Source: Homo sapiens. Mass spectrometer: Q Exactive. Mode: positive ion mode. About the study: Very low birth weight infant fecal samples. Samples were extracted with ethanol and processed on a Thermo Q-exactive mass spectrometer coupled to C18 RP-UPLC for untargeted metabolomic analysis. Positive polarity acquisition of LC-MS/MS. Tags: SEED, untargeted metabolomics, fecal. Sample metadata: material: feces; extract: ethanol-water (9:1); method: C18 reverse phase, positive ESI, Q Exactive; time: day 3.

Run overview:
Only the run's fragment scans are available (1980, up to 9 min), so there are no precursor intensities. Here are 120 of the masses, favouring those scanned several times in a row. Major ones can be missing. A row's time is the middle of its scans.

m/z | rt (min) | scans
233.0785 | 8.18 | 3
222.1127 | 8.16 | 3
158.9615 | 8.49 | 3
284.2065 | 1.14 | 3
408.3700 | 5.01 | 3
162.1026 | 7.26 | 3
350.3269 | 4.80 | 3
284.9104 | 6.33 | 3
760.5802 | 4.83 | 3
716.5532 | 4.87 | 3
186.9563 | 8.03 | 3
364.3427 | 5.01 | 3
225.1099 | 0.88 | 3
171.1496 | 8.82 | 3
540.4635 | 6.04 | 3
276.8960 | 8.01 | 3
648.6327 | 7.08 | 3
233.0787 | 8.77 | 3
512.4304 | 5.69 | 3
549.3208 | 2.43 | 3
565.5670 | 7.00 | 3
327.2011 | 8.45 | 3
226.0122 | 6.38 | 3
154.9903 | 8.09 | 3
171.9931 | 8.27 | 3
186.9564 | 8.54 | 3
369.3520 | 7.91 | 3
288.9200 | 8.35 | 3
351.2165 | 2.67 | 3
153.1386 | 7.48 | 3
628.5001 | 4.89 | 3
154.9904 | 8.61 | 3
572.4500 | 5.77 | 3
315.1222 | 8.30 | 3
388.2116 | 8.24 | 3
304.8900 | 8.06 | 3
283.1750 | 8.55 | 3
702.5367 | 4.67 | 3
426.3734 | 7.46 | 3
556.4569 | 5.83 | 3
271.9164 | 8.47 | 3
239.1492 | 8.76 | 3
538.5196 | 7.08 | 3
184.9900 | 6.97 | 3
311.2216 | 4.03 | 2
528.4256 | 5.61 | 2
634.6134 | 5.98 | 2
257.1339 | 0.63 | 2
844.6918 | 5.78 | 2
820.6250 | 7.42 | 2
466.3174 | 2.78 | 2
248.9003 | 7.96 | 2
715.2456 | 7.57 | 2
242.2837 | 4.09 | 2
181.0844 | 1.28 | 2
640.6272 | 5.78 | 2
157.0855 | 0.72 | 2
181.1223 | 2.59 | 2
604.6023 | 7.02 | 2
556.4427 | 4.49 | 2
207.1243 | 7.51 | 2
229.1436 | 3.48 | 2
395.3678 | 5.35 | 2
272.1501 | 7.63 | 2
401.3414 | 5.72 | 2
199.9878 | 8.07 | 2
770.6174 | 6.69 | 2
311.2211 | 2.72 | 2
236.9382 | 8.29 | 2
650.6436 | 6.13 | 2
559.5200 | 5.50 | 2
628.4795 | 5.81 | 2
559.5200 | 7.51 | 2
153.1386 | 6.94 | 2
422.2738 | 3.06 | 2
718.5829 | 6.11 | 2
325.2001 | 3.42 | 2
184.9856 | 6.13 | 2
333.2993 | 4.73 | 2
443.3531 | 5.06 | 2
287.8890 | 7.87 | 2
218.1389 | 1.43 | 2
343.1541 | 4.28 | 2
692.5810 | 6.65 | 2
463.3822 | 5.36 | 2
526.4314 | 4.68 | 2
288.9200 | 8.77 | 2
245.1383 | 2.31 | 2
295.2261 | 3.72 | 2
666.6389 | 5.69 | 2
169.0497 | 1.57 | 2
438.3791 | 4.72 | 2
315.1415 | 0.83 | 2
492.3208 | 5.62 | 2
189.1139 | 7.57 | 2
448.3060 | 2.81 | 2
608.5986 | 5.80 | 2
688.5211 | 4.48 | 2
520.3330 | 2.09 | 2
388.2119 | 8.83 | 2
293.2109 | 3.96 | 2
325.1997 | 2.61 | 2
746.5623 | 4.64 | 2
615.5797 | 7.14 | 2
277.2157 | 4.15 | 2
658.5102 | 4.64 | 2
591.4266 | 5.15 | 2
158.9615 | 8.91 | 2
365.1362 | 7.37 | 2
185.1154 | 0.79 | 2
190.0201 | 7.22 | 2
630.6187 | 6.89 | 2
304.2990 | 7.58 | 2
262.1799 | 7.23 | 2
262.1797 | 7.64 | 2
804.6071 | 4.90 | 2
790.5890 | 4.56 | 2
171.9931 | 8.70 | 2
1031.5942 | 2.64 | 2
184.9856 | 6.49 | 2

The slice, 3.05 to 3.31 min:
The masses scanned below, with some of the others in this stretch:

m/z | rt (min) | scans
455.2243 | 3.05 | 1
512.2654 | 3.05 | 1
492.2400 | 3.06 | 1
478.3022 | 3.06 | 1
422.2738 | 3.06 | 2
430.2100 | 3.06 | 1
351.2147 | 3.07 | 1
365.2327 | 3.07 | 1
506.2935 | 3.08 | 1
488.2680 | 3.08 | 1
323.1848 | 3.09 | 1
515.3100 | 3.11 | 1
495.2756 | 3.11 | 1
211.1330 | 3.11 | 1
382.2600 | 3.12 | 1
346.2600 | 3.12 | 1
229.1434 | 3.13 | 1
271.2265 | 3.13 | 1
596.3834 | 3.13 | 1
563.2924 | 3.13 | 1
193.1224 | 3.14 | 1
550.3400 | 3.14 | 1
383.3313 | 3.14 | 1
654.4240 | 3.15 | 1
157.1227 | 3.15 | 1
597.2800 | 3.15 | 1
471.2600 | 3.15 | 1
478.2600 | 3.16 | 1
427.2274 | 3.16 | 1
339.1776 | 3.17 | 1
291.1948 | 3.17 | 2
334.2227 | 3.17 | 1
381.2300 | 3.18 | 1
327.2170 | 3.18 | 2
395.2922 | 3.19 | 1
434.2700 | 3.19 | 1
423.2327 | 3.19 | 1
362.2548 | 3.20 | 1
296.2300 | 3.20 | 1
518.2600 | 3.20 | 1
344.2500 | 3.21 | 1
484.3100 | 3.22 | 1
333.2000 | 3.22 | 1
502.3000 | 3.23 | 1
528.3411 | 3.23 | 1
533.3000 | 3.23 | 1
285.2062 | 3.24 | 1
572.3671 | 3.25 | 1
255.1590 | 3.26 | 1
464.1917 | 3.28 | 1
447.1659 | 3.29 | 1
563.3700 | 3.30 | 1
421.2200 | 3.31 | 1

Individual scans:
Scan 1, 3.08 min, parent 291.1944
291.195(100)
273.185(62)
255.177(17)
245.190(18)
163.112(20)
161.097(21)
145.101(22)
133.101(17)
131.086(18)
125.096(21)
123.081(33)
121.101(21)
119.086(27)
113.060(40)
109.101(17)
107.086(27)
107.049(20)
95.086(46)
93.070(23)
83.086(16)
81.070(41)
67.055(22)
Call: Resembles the [M+H-H2O]+ spectrum of FA 18:3;O2 (m/z 293.2111); the precursor differs by -H2. 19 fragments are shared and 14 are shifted. Ion formula C18H27O3+. The formula is firmer than the structure.
Peaks: m/z 291.195 C18H27O3+ (precursor); m/z 273.185 C18H25O2+ loss of H2O; m/z 163.112 C11H15O+ loss of C7H12O2; m/z 161.097 C11H13O+ loss of C7H14O2; m/z 145.101 C11H13+ loss of C7H14O3; m/z 133.101 C10H13+ loss of C8H14O3; m/z 131.086 C10H11+ loss of C8H16O3; m/z 125.096 C8H13O+ loss of C10H14O2; m/z 123.081 C8H11O+ loss of C10H16O2; m/z 121.101 C9H13+ loss of C9H14O3; m/z 119.086 C9H11+ loss of C9H16O3; m/z 109.101 C8H13+ loss of C10H14O3; m/z 107.086 C8H11+ loss of C10H16O3; m/z 107.049 C7H7O+ loss of C11H20O2; m/z 95.086 C7H11+ loss of C11H16O3; m/z 93.070 C7H9+ loss of C11H18O3; m/z 83.086 C6H11+; m/z 81.070 C6H9+; m/z 67.055 C5H7+

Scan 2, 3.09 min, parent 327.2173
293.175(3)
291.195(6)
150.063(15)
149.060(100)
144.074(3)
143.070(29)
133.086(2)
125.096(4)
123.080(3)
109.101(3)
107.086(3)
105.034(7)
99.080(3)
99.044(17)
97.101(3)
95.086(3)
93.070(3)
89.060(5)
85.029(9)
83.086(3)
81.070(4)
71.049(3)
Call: Likely formula C18H30O5 ([M+H]+, ion C18H31O5+). This scan alone may not settle the call. (p = 0.75).
Peaks: m/z 291.195 C18H27O3+ loss of 2 H2O; m/z 149.060 C9H9O2+; m/z 143.070 C7H11O3+ loss of C11H20O2; m/z 125.096 C8H13O+; m/z 105.034 C7H5O+; m/z 99.044 C5H7O2+; m/z 85.029 C4H5O2+

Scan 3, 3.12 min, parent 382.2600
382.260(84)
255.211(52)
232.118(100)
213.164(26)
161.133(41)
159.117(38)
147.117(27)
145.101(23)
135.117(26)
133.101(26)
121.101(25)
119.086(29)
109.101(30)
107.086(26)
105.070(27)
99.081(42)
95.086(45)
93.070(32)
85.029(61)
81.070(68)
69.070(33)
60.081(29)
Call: Lipid: CAR 14:3;O (C21H35NO5, [M+H]+). Only the carbons, unsaturation and extra oxygens of the chain are known.
Peaks: m/z 382.260 C21H36NO5+ (precursor); m/z 255.211 C19H27+; m/z 232.118 C10H18NO5+ loss of C11H18; m/z 161.133 C12H17+; m/z 159.117 C12H15+; m/z 147.117 C11H15+; m/z 145.101 C11H13+; m/z 135.117 C10H15+; m/z 133.101 C10H13+; m/z 121.101 C9H13+; m/z 119.086 C9H11+; m/z 109.101 C8H13+; m/z 107.086 C8H11+; m/z 105.070 C8H9+; m/z 99.081 C6H11O+; m/z 95.086 C7H11+; m/z 93.070 C7H9+; m/z 85.029 C4H5O2+; m/z 81.070 C6H9+; m/z 69.070 C5H9+; m/z 60.081 C3H10N+

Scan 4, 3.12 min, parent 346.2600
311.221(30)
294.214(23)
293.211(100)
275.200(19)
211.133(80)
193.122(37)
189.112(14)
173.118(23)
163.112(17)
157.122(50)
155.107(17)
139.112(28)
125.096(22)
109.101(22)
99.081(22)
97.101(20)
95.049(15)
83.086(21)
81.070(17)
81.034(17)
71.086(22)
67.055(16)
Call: Likely formula C18H32O5 ([M+NH4]+, ion C18H36NO5+). (p = 0.99).
Peaks: m/z 311.221 C18H31O4+ loss of H2O + NH3; m/z 293.211 C18H29O3+ loss of 2 H2O + NH3; m/z 275.200 C18H27O2+; m/z 189.112 C9H17O4+ loss of C9H19NO; m/z 173.118 C9H17O3+ loss of C9H19NO2; m/z 163.112 C11H15O+; m/z 157.122 C9H17O2+ loss of C9H19NO3; m/z 155.107 C9H15O2+ loss of C9H21NO3; m/z 139.112 C9H15O+; m/z 125.096 C8H13O+; m/z 109.101 C8H13+; m/z 99.081 C6H11O+; m/z 97.101 C7H13+; m/z 95.049 C6H7O+; m/z 83.086 C6H11+; m/z 81.070 C6H9+; m/z 81.034 C5H5O+; m/z 71.086 C5H11+; m/z 67.055 C5H7+

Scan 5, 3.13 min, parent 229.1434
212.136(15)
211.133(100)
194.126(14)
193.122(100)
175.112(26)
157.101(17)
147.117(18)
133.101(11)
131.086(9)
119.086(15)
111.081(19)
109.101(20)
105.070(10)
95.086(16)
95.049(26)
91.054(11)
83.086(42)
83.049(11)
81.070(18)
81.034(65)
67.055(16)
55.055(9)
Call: Composition C12H21O4+; not identified further. (p = 1.00).
Peaks: m/z 211.133 C12H19O3+ loss of H2O; m/z 193.122 C12H17O2+ loss of 2 H2O; m/z 175.112 C12H15O+ loss of 3 H2O; m/z 157.101 C12H13+; m/z 147.117 C11H15+; m/z 133.101 C10H13+; m/z 131.086 C10H11+; m/z 119.086 C9H11+; m/z 111.081 C7H11O+ loss of C5H10O3; m/z 109.101 C8H13+ loss of C4H8O4; m/z 105.070 C8H9+; m/z 95.086 C7H11+ loss of C5H10O4; m/z 95.049 C6H7O+ loss of C6H14O3; m/z 91.054 C7H7+; m/z 83.086 C6H11+ loss of C6H10O4; m/z 83.049 C5H7O+ loss of C7H14O3; m/z 81.070 C6H9+ loss of C6H12O4; m/z 81.034 C5H5O+ loss of C7H16O3; m/z 67.055 C5H7+ loss of C7H14O4; m/z 55.055 C4H7+ loss of C8H14O4

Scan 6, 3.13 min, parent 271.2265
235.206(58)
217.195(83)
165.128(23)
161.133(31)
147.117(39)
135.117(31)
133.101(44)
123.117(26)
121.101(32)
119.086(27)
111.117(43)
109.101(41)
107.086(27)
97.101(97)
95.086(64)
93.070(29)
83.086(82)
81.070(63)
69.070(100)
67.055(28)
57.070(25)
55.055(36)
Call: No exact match. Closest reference: 16-hydroxypalmitic acid, O=C(O)CCCCCCCCCCCCCCCO ([M+H]+ 273.2424), shifted by -2.0157 (-H2). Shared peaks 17, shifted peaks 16. Formula C16H30O3, [M+H]+. Most simply two fewer hydrogens (one more ring or double bond), position undetermined. The formula is firmer than the structure.
Peaks: m/z 235.206 C16H27O+ loss of 2 H2O; m/z 217.195 C16H25+ loss of 3 H2O; m/z 147.117 C11H15+; m/z 135.117 C10H15+; m/z 133.101 C10H13+; m/z 123.117 C9H15+ loss of C7H16O3; m/z 121.101 C9H13+; m/z 119.086 C9H11+; m/z 111.117 C8H15+ loss of C8H16O3; m/z 109.101 C8H13+ loss of C8H18O3; m/z 107.086 C8H11+; m/z 97.101 C7H13+ loss of C9H18O3; m/z 95.086 C7H11+ loss of C9H20O3; m/z 93.070 C7H9+; m/z 83.086 C6H11+ loss of C10H20O3; m/z 81.070 C6H9+ loss of C10H22O3; m/z 69.070 C5H9+; m/z 67.055 C5H7+; m/z 57.070 C4H9+; m/z 55.055 C4H7+

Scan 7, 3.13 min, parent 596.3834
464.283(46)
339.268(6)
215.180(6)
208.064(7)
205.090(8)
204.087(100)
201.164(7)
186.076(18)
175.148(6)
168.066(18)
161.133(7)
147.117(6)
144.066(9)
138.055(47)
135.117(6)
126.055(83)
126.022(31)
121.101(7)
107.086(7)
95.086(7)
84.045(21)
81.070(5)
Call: Likely formula C32H53NO9 ([M+H]+, ion C32H54NO9+). (p = 0.78). Class: Steroids and steroid derivatives.
Possible structures for C32H53NO9 [M+H]+ (probability): CC(=O)NC1C(OC2CCC3(C)C(CCC4C3CC(O)C3(C)C(C(C)CCC(=O)O)CCC43)C2)OC(CO)C(O)C1O, p=8%; CC(=O)NC1C(OC2CCC3(C)C(C2)CC(O)C2C3CCC3(C)C(C(C)CCC(=O)O)CCC23)OC(CO)C(O)C1O, p=6%; CC(=O)NC1C(OC2CC3C4CCC(C(C)CCC(=O)O)C4(C)CCC3C3(C)CCC(O)CC23)OC(CO)C(O)C1O, p=4%; CC(=O)NC1C(OC2CCC3(C)C(C2)C(O)CC2C4CCC(C(C)CCC(=O)O)C4(C)CCC23)OC(CO)C(O)C1O, p=4%; other, p=78%
Peaks: m/z 339.268 C24H35O+; m/z 215.180 C16H23+; m/z 204.087 C8H14NO5+; m/z 201.164 C15H21+; m/z 186.076 C8H12NO4+; m/z 175.148 C13H19+; m/z 168.066 C8H10NO3+; m/z 161.133 C12H17+; m/z 147.117 C11H15+; m/z 144.066 C6H10NO3+; m/z 138.055 C7H8NO2+; m/z 135.117 C10H15+; m/z 126.055 C6H8NO2+; m/z 121.101 C9H13+; m/z 107.086 C8H11+; m/z 95.086 C7H11+; m/z 84.045 C4H6NO+; m/z 81.070 C6H9+

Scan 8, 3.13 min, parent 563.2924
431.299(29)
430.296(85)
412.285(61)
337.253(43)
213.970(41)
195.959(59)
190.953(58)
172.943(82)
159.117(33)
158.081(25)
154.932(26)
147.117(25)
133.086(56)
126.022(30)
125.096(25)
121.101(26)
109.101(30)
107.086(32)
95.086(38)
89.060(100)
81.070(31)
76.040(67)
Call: Low-mass fragments fit 159.117 C12H15+, 147.117 C11H15+, 121.101 C9H13+, 109.101 C8H13+, 107.086 C8H11+, 95.086 C7H11+, 89.060 C4H9O2+, 81.070 C6H9+, 76.040 C2H6NO2+.

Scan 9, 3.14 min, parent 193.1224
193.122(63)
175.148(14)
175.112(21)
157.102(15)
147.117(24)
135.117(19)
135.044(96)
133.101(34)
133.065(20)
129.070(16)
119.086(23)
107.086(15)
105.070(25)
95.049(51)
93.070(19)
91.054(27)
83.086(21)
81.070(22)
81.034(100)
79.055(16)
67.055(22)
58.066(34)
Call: Composition C12H17O2+; not identified further. (p = 0.99).
Peaks: m/z 193.122 C12H17O2+ (precursor); m/z 175.112 C12H15O+ loss of H2O; m/z 157.102 C12H13+ loss of 2 H2O; m/z 147.117 C11H15+ loss of CH2O2; m/z 135.117 C10H15+ loss of C2H2O2; m/z 135.044 C8H7O2+ loss of C4H10; m/z 133.101 C10H13+ loss of C2H4O2; m/z 133.065 C9H9O+ loss of C3H8O; m/z 129.070 C10H9+; m/z 119.086 C9H11+ loss of C3H6O2; m/z 107.086 C8H11+ loss of C4H6O2; m/z 105.070 C8H9+ loss of C4H8O2; m/z 95.049 C6H7O+ loss of C6H10O; m/z 93.070 C7H9+ loss of C5H8O2; m/z 91.054 C7H7+ loss of C5H10O2; m/z 83.086 C6H11+ loss of C6H6O2; m/z 81.070 C6H9+ loss of C6H8O2; m/z 81.034 C5H5O+ loss of C7H12O; m/z 79.055 C6H7+ loss of C6H10O2; m/z 67.055 C5H7+ loss of C7H10O2

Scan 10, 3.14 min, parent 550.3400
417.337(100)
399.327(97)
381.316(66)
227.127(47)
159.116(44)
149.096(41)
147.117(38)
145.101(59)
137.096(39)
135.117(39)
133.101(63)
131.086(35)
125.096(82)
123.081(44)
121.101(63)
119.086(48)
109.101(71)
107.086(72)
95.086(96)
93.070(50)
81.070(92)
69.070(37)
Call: Likely formula C27H48O8S ([M+NH4]+, ion C27H52NO8S+). (p = 0.90). Class: Steroids and steroid derivatives. This scan alone may not settle the call.
Peaks: m/z 417.337 C24H49O3S+ loss of C3H3NO5; m/z 399.327 C24H47O2S+ loss of C3H5NO6; m/z 381.316 C24H45OS+ loss of C3H7NO7; m/z 227.127 C12H19O4+; m/z 159.116 C12H15+; m/z 149.096 C10H13O+; m/z 147.117 C11H15+; m/z 145.101 C11H13+; m/z 137.096 C9H13O+; m/z 135.117 C10H15+; m/z 133.101 C10H13+; m/z 131.086 C10H11+; m/z 125.096 C8H13O+; m/z 123.081 C8H11O+; m/z 121.101 C9H13+; m/z 119.086 C9H11+; m/z 109.101 C8H13+; m/z 107.086 C8H11+; m/z 95.086 C7H11+; m/z 93.070 C7H9+; m/z 81.070 C6H9+; m/z 69.070 C5H9+

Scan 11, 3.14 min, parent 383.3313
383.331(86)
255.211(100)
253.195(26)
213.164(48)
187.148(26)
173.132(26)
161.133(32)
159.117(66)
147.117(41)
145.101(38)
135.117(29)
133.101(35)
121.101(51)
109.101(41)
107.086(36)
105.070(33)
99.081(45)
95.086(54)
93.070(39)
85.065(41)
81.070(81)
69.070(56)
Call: Composition C27H43O+; not identified further. (p = 1.00). Class: Steroids and steroid derivatives.
Peaks: m/z 383.331 C27H43O+ (precursor); m/z 255.211 C19H27+ loss of C8H16O; m/z 253.195 C19H25+ loss of C8H18O; m/z 213.164 C16H21+ loss of C11H22O; m/z 187.148 C14H19+ loss of C13H24O; m/z 173.132 C13H17+; m/z 161.133 C12H17+; m/z 159.117 C12H15+; m/z 147.117 C11H15+; m/z 145.101 C11H13+; m/z 135.117 C10H15+; m/z 133.101 C10H13+; m/z 121.101 C9H13+; m/z 109.101 C8H13+; m/z 107.086 C8H11+; m/z 105.070 C8H9+; m/z 99.081 C6H11O+; m/z 95.086 C7H11+; m/z 93.070 C7H9+; m/z 85.065 C5H9O+; m/z 81.070 C6H9+; m/z 69.070 C5H9+

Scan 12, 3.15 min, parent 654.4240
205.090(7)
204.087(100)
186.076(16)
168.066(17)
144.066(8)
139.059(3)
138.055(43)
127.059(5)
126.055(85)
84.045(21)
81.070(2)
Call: Composition C35H60NO10+; not identified further. (p = 0.94).
Peaks: m/z 204.087 C8H14NO5+; m/z 186.076 C8H12NO4+; m/z 168.066 C8H10NO3+; m/z 144.066 C6H10NO3+; m/z 138.055 C7H8NO2+; m/z 126.055 C6H8NO2+; m/z 84.045 C4H6NO+

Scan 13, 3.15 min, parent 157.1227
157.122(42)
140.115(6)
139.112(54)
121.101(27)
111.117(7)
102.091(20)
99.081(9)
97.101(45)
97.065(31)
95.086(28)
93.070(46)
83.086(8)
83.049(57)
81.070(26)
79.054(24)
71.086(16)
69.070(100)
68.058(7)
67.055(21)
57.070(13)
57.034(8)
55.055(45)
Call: Composition C9H17O2+; not identified further. (p = 1.00).
Peaks: m/z 157.122 C9H17O2+ (precursor); m/z 139.112 C9H15O+ loss of H2O; m/z 121.101 C9H13+ loss of 2 H2O; m/z 111.117 C8H15+ loss of CH2O2; m/z 99.081 C6H11O+ loss of C3H6O; m/z 97.101 C7H13+ loss of C2H4O2; m/z 97.065 C6H9O+ loss of C3H8O; m/z 95.086 C7H11+ loss of C2H6O2; m/z 93.070 C7H9+; m/z 83.086 C6H11+ loss of C3H6O2; m/z 83.049 C5H7O+ loss of C4H10O; m/z 81.070 C6H9+ loss of C3H8O2; m/z 79.054 C6H7+; m/z 71.086 C5H11+ loss of C4H6O2; m/z 69.070 C5H9+ loss of C4H8O2; m/z 67.055 C5H7+ loss of C4H10O2; m/z 57.070 C4H9+ loss of C5H8O2; m/z 57.034 C3H5O+ loss of C6H12O; m/z 55.055 C4H7+ loss of C5H10O2

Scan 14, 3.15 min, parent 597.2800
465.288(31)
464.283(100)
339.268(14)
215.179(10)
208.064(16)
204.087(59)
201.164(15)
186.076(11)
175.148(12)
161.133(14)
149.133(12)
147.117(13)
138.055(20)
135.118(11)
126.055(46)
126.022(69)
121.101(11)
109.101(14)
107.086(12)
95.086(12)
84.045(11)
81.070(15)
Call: Low-mass fragments fit 161.133 C12H17+, 149.133 C11H17+, 147.117 C11H15+, 135.118 C10H15+, 121.101 C9H13+, 109.101 C8H13+, 107.086 C8H11+, 95.086 C7H11+, 84.045 C4H6NO+, 81.070 C6H9+.

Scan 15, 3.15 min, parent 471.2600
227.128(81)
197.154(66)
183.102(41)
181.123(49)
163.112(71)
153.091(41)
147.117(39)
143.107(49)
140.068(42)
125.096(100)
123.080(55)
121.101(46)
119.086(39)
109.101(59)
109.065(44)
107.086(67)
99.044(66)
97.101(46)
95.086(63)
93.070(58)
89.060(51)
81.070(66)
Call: Tentative composition C24H39O9+. (p = 0.88).
Peaks: m/z 227.128 C12H19O4+; m/z 197.154 C12H21O2+; m/z 183.102 C10H15O3+; m/z 181.123 C11H17O2+; m/z 163.112 C11H15O+; m/z 153.091 C9H13O2+; m/z 147.117 C11H15+; m/z 143.107 C8H15O2+; m/z 125.096 C8H13O+; m/z 123.080 C8H11O+; m/z 121.101 C9H13+; m/z 119.086 C9H11+; m/z 109.101 C8H13+; m/z 109.065 C7H9O+; m/z 107.086 C8H11+; m/z 99.044 C5H7O2+; m/z 97.101 C7H13+; m/z 95.086 C7H11+; m/z 93.070 C7H9+; m/z 89.060 C4H9O2+; m/z 81.070 C6H9+

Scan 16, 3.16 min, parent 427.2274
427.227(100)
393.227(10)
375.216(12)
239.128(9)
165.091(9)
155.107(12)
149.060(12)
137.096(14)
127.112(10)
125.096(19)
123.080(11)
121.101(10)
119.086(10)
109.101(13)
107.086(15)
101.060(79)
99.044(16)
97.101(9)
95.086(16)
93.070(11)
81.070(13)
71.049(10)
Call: Tentative composition C20H36NaO8+. This ion alone may not settle the call. (p = 0.56).
Peaks: m/z 427.227 C20H36NaO8+ (precursor); m/z 239.128 C13H19O4+; m/z 165.091 C10H13O2+; m/z 155.107 C9H15O2+; m/z 149.060 C9H9O2+; m/z 137.096 C9H13O+; m/z 127.112 C8H15O+; m/z 125.096 C8H13O+; m/z 123.080 C8H11O+; m/z 121.101 C9H13+; m/z 119.086 C9H11+; m/z 109.101 C8H13+; m/z 107.086 C8H11+; m/z 101.060 C5H9O2+; m/z 99.044 C5H7O2+; m/z 97.101 C7H13+; m/z 95.086 C7H11+; m/z 93.070 C7H9+; m/z 81.070 C6H9+; m/z 71.049 C4H7O+

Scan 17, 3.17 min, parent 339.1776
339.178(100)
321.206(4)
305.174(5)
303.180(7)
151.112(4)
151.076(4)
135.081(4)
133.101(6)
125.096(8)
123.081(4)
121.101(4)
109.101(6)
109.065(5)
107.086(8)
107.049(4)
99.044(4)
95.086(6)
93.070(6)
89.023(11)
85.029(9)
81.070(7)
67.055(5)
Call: Likely formula C16H28O6 ([M+Na]+, ion C16H28NaO6+). This ion alone may not settle the call. (p = 0.92).
Peaks: m/z 339.178 C16H28NaO6+ (precursor); m/z 151.112 C10H15O+ loss of C6H13NaO5; m/z 151.076 C9H11O2+; m/z 135.081 C9H11O+; m/z 133.101 C10H13+; m/z 125.096 C8H13O+; m/z 123.081 C8H11O+; m/z 121.101 C9H13+; m/z 109.101 C8H13+; m/z 109.065 C7H9O+; m/z 107.086 C8H11+; m/z 107.049 C7H7O+; m/z 99.044 C5H7O2+; m/z 95.086 C7H11+; m/z 93.070 C7H9+; m/z 89.023 C3H5O3+; m/z 85.029 C4H5O2+; m/z 81.070 C6H9+; m/z 67.055 C5H7+

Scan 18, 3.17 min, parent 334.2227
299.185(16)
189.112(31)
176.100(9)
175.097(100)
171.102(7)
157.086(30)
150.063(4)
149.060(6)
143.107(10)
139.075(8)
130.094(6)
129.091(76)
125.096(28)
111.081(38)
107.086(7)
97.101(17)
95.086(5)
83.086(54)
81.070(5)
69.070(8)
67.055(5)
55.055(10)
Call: Elutes with scan 17, and the two masses fit one molecule, C16H28O6, as [M+Na]+ there and [M+NH4]+ here. The ion is then C16H32NO6+.
Peaks: m/z 299.185 C16H27O5+ loss of H2O + NH3; m/z 189.112 C9H17O4+ loss of C7H15NO2; m/z 175.097 C8H15O4+ loss of C8H17NO2; m/z 171.102 C9H15O3+ loss of C7H17NO3; m/z 157.086 C8H13O3+ loss of C8H19NO3; m/z 149.060 C9H9O2+; m/z 143.107 C8H15O2+ loss of C8H17NO4; m/z 139.075 C8H11O2+; m/z 129.091 C7H13O2+; m/z 125.096 C8H13O+; m/z 111.081 C7H11O+; m/z 107.086 C8H11+; m/z 97.101 C7H13+; m/z 95.086 C7H11+; m/z 83.086 C6H11+; m/z 81.070 C6H9+; m/z 69.070 C5H9+; m/z 67.055 C5H7+; m/z 55.055 C4H7+

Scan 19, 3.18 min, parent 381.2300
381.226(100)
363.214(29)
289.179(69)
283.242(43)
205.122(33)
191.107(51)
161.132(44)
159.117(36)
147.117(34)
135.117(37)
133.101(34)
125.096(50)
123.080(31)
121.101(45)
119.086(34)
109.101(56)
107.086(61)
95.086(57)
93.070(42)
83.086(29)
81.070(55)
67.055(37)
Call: Tentatively the lipid MG 18:5;O2 (C21H32O6, [M+H]+). This scan alone may not settle the call. (p = 0.71).
Peaks: m/z 381.226 C21H33O6+ (precursor); m/z 289.179 C18H25O3+ loss of C3H8O3; m/z 205.122 C13H17O2+ loss of C8H16O4; m/z 191.107 C12H15O2+ loss of C9H18O4; m/z 161.132 C12H17+; m/z 159.117 C12H15+; m/z 147.117 C11H15+; m/z 135.117 C10H15+; m/z 133.101 C10H13+; m/z 125.096 C8H13O+; m/z 123.080 C8H11O+; m/z 121.101 C9H13+; m/z 119.086 C9H11+; m/z 109.101 C8H13+; m/z 107.086 C8H11+; m/z 95.086 C7H11+; m/z 93.070 C7H9+; m/z 83.086 C6H11+; m/z 81.070 C6H9+; m/z 67.055 C5H7+

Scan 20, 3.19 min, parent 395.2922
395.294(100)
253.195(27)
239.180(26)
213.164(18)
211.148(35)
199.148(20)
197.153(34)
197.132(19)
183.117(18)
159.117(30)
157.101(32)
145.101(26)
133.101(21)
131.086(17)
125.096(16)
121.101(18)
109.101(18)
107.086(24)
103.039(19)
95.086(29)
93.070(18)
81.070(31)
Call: Tentative composition C27H39O2+. (p = 0.80).
Peaks: m/z 395.294 C27H39O2+ (precursor); m/z 253.195 C19H25+ loss of C8H14O2; m/z 239.180 C18H23+ loss of C9H16O2; m/z 213.164 C16H21+ loss of C11H18O2; m/z 211.148 C16H19+ loss of C11H20O2; m/z 199.148 C15H19+ loss of C12H20O2; m/z 197.153 C12H21O2+ loss of C15H18; m/z 197.132 C15H17+ loss of C12H22O2; m/z 183.117 C14H15+; m/z 159.117 C12H15+; m/z 157.101 C12H13+; m/z 145.101 C11H13+; m/z 133.101 C10H13+; m/z 131.086 C10H11+; m/z 125.096 C8H13O+; m/z 121.101 C9H13+; m/z 109.101 C8H13+; m/z 107.086 C8H11+; m/z 95.086 C7H11+; m/z 93.070 C7H9+; m/z 81.070 C6H9+

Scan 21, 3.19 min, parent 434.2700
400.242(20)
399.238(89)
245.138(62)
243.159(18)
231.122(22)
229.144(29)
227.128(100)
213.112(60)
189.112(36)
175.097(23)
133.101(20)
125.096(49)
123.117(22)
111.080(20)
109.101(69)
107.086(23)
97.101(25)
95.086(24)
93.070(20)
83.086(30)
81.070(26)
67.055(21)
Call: Low-mass fragments fit 133.101 C10H13+, 123.117 C9H15+, 109.101 C8H13+, 107.086 C8H11+, 97.101 C7H13+, 95.086 C7H11+, 93.070 C7H9+, 83.086 C6H11+, 81.070 C6H9+, 67.055 C5H7+.

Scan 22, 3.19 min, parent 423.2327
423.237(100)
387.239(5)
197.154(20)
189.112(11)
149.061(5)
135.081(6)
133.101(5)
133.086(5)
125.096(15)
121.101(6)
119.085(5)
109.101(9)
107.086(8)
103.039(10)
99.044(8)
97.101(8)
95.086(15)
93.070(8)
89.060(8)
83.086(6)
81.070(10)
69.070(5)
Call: Likely formula C21H36O7 ([M+Na]+, ion C21H36NaO7+). This scan alone may not settle the call. (p = 0.70).
Peaks: m/z 423.237 C21H36NaO7+ (precursor); m/z 387.239 C20H35O7+ loss of CHNa; m/z 197.154 C12H21O2+; m/z 189.112 C9H17O4+; m/z 149.061 C9H9O2+; m/z 135.081 C9H11O+; m/z 133.101 C10H13+; m/z 133.086 C6H13O3+; m/z 125.096 C8H13O+; m/z 121.101 C9H13+; m/z 119.085 C9H11+; m/z 109.101 C8H13+; m/z 107.086 C8H11+; m/z 103.039 C4H7O3+; m/z 99.044 C5H7O2+; m/z 97.101 C7H13+; m/z 95.086 C7H11+; m/z 93.070 C7H9+; m/z 89.060 C4H9O2+; m/z 83.086 C6H11+; m/z 81.070 C6H9+; m/z 69.070 C5H9+

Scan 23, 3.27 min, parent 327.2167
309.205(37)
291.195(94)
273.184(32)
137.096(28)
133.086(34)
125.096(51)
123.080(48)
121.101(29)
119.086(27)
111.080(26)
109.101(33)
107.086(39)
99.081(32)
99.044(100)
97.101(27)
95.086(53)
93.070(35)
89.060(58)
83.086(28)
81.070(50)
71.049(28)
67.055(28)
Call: Likely formula C18H30O5 ([M+H]+, ion C18H31O5+). (p = 0.80).
Peaks: m/z 309.205 C18H29O4+ loss of H2O; m/z 291.195 C18H27O3+ loss of 2 H2O; m/z 273.184 C18H25O2+ loss of 3 H2O; m/z 137.096 C9H13O+ loss of C9H18O4; m/z 125.096 C8H13O+; m/z 123.080 C8H11O+; m/z 121.101 C9H13+; m/z 119.086 C9H11+; m/z 111.080 C7H11O+; m/z 109.101 C8H13+; m/z 107.086 C8H11+; m/z 99.081 C6H11O+; m/z 99.044 C5H7O2+; m/z 97.101 C7H13+; m/z 95.086 C7H11+; m/z 93.070 C7H9+; m/z 83.086 C6H11+; m/z 81.070 C6H9+; m/z 71.049 C4H7O+; m/z 67.055 C5H7+

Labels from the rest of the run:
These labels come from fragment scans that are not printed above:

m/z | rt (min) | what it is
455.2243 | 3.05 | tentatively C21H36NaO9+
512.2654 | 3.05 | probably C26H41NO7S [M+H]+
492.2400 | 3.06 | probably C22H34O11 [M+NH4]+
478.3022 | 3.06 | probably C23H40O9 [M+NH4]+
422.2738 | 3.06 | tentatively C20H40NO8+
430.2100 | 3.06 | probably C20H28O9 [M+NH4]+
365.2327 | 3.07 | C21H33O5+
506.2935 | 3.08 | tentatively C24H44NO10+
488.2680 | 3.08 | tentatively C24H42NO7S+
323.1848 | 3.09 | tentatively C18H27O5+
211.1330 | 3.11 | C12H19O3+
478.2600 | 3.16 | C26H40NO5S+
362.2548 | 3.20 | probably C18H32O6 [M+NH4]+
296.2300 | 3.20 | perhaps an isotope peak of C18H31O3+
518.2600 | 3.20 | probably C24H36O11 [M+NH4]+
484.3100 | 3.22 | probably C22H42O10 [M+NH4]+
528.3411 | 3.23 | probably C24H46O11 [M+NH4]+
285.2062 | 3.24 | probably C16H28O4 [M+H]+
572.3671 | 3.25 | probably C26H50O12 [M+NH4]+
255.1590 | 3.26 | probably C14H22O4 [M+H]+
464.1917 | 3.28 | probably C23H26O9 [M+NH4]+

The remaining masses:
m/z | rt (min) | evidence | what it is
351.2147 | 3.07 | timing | probably [M+Na]+ of the molecule that gives 346.2600 (C18H32O5)
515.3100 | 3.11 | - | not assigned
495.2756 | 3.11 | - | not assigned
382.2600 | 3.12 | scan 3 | CAR 14:3;O, C21H35NO5 [M+H]+
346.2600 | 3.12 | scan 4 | probably C18H32O5 [M+NH4]+
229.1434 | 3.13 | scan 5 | C12H21O4+
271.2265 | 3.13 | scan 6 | probably C16H30O3 [M+H]+
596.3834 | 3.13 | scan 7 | probably C32H53NO9 [M+H]+
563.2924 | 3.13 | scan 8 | not assigned
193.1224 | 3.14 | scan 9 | C12H17O2+
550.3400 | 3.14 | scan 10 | probably C27H48O8S [M+NH4]+
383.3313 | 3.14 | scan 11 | C27H43O+
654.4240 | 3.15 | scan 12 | C35H60NO10+
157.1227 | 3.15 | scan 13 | C9H17O2+
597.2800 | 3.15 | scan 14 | not assigned
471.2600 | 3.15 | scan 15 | tentatively C24H39O9+
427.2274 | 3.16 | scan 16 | tentatively C20H36NaO8+
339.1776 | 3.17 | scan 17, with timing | probably [M+Na]+ of the molecule that gives 334.2227 (C16H28O6)
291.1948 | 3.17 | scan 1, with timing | probably [M+H-2H2O]+ of the molecule that gives 327.2170 (C18H30O5)
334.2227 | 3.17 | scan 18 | probably C16H28O6 [M+NH4]+
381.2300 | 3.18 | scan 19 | tentatively MG 18:5;O2, C21H32O6 [M+H]+
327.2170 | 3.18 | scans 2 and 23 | probably C18H30O5 [M+H]+
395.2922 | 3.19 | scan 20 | tentatively C27H39O2+
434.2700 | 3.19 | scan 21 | not assigned
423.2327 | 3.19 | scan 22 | probably C21H36O7 [M+Na]+
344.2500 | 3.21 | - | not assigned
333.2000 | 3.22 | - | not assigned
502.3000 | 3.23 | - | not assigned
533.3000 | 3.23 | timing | probably [M+Na]+ of the molecule that gives 528.3411 (C24H46O11)
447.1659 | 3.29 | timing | probably [M+H]+ of the molecule that gives 464.1917 (C23H26O9)
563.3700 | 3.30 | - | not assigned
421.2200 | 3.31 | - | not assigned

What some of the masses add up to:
- At 3.12 min, 2 masses probably come from one molecule, C18H32O5: 346.2600 [M+NH4]+ and 351.2147 [M+Na]+.
- At 3.17 min, 2 masses probably come from one molecule, C16H28O6: 334.2227 [M+NH4]+ and 339.1776 [M+Na]+.
- At 3.18 min, 2 masses probably come from one molecule, C18H30O5: 327.2170 [M+H]+ and 291.1948 [M+H-2H2O]+.
- At 3.23 min, 2 masses probably come from one molecule, C24H46O11: 528.3411 [M+NH4]+ and 533.3000 [M+Na]+.
- At 3.28 min, 2 masses probably come from one molecule, C23H26O9: 464.1917 [M+NH4]+ and 447.1659 [M+H]+.